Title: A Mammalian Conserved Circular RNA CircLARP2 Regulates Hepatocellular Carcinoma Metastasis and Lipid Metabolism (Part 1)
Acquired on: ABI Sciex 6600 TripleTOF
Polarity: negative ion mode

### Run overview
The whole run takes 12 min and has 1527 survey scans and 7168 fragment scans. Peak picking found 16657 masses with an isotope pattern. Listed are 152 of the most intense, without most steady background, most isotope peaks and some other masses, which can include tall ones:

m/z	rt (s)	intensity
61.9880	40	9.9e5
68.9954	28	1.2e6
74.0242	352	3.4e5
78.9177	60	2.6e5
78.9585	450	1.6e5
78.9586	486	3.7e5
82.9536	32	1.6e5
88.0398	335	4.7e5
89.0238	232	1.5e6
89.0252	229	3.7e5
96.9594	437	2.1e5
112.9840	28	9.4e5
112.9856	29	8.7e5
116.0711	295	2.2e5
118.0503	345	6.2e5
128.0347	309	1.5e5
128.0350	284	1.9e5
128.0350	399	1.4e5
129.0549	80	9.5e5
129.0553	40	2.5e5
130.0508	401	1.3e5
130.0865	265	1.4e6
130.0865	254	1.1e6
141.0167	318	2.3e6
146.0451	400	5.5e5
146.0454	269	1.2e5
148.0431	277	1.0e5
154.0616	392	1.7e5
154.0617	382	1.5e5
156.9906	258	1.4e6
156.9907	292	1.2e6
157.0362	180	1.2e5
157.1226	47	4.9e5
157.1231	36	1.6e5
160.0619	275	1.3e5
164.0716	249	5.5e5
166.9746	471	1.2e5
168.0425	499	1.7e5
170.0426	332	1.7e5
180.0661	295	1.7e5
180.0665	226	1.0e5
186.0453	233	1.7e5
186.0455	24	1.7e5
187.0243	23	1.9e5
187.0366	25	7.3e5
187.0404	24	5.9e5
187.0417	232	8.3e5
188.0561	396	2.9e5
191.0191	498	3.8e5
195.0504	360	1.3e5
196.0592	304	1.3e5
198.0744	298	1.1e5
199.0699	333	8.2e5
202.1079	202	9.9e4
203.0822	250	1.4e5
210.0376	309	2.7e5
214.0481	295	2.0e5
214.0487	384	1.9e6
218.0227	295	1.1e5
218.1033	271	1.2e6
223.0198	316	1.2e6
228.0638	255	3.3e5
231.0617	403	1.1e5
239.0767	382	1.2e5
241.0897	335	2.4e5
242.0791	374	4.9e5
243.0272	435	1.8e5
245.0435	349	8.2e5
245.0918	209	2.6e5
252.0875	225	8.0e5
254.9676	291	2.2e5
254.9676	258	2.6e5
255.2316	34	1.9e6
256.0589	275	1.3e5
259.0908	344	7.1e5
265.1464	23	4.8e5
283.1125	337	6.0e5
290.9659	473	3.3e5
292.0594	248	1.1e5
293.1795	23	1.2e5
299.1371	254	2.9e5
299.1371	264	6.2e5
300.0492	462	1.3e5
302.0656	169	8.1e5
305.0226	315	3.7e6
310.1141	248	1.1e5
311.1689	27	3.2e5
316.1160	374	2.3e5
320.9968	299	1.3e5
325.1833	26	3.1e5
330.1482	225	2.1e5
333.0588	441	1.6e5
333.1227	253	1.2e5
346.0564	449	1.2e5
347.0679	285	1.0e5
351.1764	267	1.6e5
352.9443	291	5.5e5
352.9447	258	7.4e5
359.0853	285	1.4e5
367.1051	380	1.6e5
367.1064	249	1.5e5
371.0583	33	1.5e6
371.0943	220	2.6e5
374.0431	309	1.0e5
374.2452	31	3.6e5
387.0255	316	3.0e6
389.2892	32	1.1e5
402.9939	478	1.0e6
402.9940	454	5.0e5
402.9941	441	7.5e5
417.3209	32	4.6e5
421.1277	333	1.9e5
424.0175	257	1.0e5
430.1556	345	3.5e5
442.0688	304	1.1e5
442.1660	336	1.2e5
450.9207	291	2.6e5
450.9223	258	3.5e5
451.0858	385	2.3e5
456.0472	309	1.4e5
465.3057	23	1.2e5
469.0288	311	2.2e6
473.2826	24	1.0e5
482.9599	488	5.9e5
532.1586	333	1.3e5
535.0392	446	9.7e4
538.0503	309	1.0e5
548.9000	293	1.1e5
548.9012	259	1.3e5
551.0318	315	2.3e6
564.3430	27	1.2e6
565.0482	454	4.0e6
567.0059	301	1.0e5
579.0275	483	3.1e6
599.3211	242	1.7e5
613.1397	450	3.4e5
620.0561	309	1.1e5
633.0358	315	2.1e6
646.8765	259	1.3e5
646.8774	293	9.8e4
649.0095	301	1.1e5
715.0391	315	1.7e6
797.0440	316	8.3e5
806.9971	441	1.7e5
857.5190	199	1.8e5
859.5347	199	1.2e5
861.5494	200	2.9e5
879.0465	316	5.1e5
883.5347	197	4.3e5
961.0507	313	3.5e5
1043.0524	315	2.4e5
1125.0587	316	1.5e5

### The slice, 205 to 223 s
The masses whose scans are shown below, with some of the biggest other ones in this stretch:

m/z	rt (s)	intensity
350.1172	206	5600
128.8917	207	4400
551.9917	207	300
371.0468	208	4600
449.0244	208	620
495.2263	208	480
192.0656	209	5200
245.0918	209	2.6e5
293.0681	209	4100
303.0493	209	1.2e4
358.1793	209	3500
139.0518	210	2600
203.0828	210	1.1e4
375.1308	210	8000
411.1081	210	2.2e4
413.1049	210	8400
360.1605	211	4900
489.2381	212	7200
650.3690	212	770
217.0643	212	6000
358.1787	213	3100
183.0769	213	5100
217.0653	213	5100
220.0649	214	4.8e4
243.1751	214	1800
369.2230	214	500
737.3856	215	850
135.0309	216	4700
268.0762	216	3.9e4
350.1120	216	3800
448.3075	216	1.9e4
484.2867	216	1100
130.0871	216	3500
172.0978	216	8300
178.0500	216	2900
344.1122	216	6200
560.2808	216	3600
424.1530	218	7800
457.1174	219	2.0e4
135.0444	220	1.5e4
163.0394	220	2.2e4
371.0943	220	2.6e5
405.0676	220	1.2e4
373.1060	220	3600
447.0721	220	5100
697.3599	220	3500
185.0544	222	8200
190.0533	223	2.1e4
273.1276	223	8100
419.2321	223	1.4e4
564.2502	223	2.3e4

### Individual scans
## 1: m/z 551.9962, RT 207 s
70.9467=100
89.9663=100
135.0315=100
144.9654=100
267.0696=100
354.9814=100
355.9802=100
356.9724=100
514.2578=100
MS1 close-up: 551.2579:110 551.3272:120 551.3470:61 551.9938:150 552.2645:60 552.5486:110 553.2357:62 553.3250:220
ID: Reads as inorganic or metal-containing ion. The spectrum may be mixed.

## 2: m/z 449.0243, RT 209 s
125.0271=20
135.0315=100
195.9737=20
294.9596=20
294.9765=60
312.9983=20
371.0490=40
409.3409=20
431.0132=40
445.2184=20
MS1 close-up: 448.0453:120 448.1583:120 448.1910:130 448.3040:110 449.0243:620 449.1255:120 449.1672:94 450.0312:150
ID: Ranked ion formulas (unconfirmed): C14H14N2O13P-, score 0.14. Losses from the precursor: H2O to 431.0132.

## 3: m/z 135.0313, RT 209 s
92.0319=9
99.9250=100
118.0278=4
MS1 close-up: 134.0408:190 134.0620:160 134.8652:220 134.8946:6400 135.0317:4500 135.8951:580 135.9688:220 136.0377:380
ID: Best ion formula, uncertain: C5H3N4O-. Some main peaks are unassigned, so the spectrum may be mixed. The spectrum may be mixed.

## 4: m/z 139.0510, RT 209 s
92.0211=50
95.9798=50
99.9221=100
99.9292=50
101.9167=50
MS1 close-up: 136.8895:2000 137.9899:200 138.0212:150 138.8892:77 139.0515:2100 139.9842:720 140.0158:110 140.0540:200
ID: Best ion formula, uncertain: C6H7N2O2-. Some main peaks are unassigned, so the spectrum may be mixed.

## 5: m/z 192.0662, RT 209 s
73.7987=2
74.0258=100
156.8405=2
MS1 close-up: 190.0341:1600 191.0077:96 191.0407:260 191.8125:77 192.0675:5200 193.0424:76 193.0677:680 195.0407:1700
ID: Best ion formula, uncertain: C10H10NO3-. May be an in-source fragment.
Peak assignments: m/z 74.0258 C2H4NO2-

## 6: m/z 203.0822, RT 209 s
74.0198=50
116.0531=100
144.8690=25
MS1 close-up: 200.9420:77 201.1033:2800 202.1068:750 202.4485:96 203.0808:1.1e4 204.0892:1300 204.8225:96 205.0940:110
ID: Ion formula C11H11N2O2-; adduct and structure open. This scan alone may not settle the call. Some main peaks are unassigned, so the spectrum may be mixed.

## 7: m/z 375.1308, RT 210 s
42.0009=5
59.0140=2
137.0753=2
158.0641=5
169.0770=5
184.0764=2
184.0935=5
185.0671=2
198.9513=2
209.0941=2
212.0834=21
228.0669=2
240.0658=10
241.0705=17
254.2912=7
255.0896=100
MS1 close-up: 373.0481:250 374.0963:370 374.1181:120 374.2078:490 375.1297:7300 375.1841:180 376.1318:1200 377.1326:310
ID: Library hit: Riboflavin; C17H20N4O6; [M-H]-; Cc1cc2nc3c(O)nc(=O)nc-3n(CC(O)C(O)C(O)CO)c2cc1C. Isomers are not excluded.
Peak assignments: m/z 59.0140 C2H3O2-; m/z 169.0770 C11H9N2-; m/z 185.0671 C6H9N4O3-; m/z 212.0834 C12H10N3O-; m/z 240.0658 C14H10NO3-; m/z 241.0705 C11H13O6-; m/z 255.0896 C13H11N4O2- (*Cn1c2nc(=O)nc(O)c-2nc2cc(C)c(C)cc21)

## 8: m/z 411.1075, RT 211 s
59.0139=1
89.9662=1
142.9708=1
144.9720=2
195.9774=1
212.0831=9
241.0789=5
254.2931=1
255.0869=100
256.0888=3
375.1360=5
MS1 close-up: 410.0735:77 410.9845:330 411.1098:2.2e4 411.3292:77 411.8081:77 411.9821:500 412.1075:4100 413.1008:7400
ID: Comes out with scan 7, and the two masses fit one molecule, C17H20N4O6, as [M-H]- there and [M+Cl]- here. Likely Riboflavin, Cc1cc2nc3c(=O)[nH]c(=O)nc-3n(CC(O)C(O)C(O)CO)c2cc1C (C17H20N4O6, [M+Cl]-). Class: Pteridines and derivatives.
Candidates for C17H20N4O6 [M+Cl]-, with the chance of each: 0.75 Riboflavin, Cc1cc2nc3c(=O)[nH]c(=O)nc-3n(CC(O)C(O)C(O)CO)c2cc1C; 0.07 Cc1cc2nc(-c3nnco3)c(=O)n(CC(O)C(O)C(O)CO)c2cc1C; 0.05 Cc1cc(CC(O)C(O)C(O)CO)c2nc3[nH]c(=O)[nH]c(=O)c3nc2c1C; 0.05 Cc1cc2nc3[nH]c(=O)n(CC(O)C(O)C(O)CO)c(=O)c3nc2cc1C; 0.04 Cc1cccc2c1nc1c(=O)n(C)c(=O)nc-1n2CC(O)C(O)C(O)CO; 0.04 other

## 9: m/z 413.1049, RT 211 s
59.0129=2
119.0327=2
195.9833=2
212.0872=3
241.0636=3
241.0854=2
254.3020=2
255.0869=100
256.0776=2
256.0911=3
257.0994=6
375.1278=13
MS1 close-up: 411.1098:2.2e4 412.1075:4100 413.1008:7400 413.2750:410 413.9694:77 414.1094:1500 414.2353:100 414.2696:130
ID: [M+Cl]- of C17H20N4O6; best candidate, uncertain: Riboflavin, Cc1cc2nc3c(=O)[nH]c(=O)nc-3n(CC(O)C(O)C(O)CO)c2cc1C. What was isolated is the M+2 isotope of that ion.

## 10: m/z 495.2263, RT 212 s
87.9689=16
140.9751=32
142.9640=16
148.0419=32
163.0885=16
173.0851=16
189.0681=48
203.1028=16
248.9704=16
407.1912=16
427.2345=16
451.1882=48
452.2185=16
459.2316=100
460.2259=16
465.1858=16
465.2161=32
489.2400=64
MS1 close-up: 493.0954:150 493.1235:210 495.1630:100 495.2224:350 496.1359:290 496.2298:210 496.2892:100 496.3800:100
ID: Losses from the precursor: CH2O to 465.2161, HNCO to 452.2185.

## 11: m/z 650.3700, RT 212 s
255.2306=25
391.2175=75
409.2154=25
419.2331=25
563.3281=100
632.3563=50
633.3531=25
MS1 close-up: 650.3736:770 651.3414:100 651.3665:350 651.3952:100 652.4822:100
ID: Best ion formula, uncertain: C31H57NO11P-. This scan alone may not settle the call.

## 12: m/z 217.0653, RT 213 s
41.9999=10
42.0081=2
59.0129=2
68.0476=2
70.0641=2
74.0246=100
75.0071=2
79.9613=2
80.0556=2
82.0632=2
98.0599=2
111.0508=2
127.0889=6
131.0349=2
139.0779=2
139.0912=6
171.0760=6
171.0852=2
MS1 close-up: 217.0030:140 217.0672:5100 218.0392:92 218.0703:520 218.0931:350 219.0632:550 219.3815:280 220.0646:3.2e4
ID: C8H13N2O3S-; most likely C8H14N2O3S as [M-H]-. No structure assigned. Class: Carboxylic acids and derivatives.
Peak assignments: m/z 41.9999 CNO-; m/z 74.0246 C2H4NO2-; m/z 127.0889 C6H11N2O- (loss of C2H2O2S); m/z 171.0760 C7H11N2O3- (loss of CH2S)
Candidates for C8H14N2O3S [M-H]-, with the chance of each: 0.15 CC1(C)SCNC1C(=O)NCC(=O)O (in silico); 0.85 other

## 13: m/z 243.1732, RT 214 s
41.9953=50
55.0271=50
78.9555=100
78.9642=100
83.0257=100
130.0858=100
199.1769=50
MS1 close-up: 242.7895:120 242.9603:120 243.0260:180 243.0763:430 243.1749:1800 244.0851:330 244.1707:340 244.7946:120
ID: Best ion formula, uncertain: C12H23N2O3-. This scan alone may not settle the call. Some main peaks are unassigned, so the spectrum may be mixed.

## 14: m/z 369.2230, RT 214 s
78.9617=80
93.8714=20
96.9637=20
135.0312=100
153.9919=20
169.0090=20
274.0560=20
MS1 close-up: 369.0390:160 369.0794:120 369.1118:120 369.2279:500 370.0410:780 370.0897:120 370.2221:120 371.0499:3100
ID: Best ion formula, uncertain: C20H34O4P-. This scan alone may not settle the call. Some main peaks are unassigned, so the spectrum may be mixed.

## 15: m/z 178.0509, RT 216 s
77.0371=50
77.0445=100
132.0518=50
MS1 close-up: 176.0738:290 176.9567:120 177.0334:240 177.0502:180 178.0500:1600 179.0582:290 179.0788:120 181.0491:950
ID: Best ion formula, uncertain: C9H8NO3-. Some main peaks are unassigned, so the spectrum may be mixed.

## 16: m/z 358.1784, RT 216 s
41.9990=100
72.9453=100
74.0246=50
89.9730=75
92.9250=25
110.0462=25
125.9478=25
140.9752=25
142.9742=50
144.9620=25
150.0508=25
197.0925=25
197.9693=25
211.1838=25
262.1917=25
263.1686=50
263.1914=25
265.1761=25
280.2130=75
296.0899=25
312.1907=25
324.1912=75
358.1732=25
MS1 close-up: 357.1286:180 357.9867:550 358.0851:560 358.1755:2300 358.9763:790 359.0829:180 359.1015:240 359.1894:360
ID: Losses from the precursor: H2S to 324.1912. Fragments with one fitting formula: 74.0246 C2H4NO2-.

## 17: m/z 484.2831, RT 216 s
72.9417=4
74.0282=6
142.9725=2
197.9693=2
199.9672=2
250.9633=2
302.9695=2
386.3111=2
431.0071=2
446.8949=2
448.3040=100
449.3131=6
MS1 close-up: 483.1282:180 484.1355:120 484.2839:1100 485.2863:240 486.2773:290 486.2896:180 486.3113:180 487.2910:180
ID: Tentatively Glycoursodeoxycholic acid, CC(CCC(=O)NCC(=O)O)C1CCC2C3C(O)CC4CC(O)CCC4(C)C3CCC12C or a related isomer (C26H43NO5, [M+Cl]-). Another ion of the same compound would help confirm this.
Peak assignments: m/z 448.3040 C26H42NO5- (loss of HCl)

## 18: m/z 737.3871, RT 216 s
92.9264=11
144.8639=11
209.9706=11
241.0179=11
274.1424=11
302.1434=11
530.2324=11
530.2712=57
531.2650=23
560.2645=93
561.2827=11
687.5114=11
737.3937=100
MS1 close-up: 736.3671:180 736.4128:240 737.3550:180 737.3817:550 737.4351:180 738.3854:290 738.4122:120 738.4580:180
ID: Ranked ion formulas (unconfirmed): C35H62O14P-, score 0.32.

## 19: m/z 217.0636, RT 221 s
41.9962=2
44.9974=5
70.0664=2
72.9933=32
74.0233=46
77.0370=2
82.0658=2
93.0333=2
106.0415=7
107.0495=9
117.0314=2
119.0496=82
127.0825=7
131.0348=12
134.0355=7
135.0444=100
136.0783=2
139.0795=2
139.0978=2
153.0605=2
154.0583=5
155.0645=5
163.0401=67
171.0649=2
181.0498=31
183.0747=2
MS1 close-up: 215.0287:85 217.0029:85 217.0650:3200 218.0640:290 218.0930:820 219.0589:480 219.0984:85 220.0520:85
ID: C8H13N2O3S-; most likely C8H14N2O3S as [M-H]-. No structure assigned. Class: Carboxylic acids and derivatives. This scan alone may not settle the call.
Peak assignments: m/z 44.9974 CHO2-; m/z 72.9933 C2HO3-; m/z 74.0233 C2H4NO2-; m/z 107.0495 C7H7O-; m/z 119.0496 C8H7O-; m/z 135.0444 C8H7O2-; m/z 155.0645 C7H11N2S- (loss of CH2O3)
Candidates for C8H14N2O3S [M-H]-, with the chance of each: 0.12 CC1(C)SCNC1C(=O)NCC(=O)O (in silico); 0.88 other

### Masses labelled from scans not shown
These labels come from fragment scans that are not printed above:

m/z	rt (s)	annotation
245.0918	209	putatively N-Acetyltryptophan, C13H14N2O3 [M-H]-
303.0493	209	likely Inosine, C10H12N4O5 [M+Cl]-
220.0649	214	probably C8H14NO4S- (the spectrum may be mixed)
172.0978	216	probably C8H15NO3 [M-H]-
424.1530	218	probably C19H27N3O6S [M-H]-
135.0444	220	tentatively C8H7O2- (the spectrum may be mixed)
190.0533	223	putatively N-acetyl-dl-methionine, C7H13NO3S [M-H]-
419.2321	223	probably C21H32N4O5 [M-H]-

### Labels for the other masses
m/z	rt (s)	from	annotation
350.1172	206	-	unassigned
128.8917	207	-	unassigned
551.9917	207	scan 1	probably an inorganic or metal-containing ion
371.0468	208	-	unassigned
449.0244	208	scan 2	unassigned
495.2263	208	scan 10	unassigned
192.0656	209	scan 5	tentatively C10H10NO3-
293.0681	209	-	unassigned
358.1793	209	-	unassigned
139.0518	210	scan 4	tentatively C6H7N2O2- (the spectrum may be mixed)
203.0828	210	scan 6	probably C11H11N2O2- (the spectrum may be mixed)
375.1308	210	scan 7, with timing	probably [M-H]- of the molecule that gives 411.1081 (likely Riboflavin)
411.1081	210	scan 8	likely Riboflavin, C17H20N4O6 [M+Cl]-
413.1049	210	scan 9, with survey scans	probably an isotope peak of 411.1081
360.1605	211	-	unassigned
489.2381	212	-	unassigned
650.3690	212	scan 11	tentatively C31H57NO11P-
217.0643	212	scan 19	probably C8H14N2O3S [M-H]-
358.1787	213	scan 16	unassigned
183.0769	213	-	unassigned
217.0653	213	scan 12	probably C8H14N2O3S [M-H]-
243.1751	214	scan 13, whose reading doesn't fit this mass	unassigned
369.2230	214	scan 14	tentatively C20H34O4P- (the spectrum may be mixed)
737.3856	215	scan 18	unassigned
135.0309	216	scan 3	tentatively C5H3N4O- (the spectrum may be mixed)
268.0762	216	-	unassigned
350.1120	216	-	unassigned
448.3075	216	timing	probably [M-H]- of the molecule that gives 484.2867 (tentatively Glycoursodeoxycholic acid or an isomer)
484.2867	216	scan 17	tentatively Glycoursodeoxycholic acid or an isomer, C26H43NO5 [M+Cl]-
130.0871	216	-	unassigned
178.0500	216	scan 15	tentatively C9H8NO3- (the spectrum may be mixed)
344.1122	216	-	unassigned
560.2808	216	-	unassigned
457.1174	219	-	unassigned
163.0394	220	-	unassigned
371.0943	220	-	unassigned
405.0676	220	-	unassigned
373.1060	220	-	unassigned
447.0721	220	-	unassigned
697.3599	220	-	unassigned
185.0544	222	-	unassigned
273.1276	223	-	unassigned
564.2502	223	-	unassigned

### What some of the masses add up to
- At 210 s, 2 masses probably come from one molecule, likely Riboflavin (C17H20N4O6): 411.1081 [M+Cl]- and 375.1308 [M-H]-.
- At 216 s, 2 masses probably come from one molecule, tentatively Glycoursodeoxycholic acid or an isomer (C26H43NO5): 484.2867 [M+Cl]- and 448.3075 [M-H]-.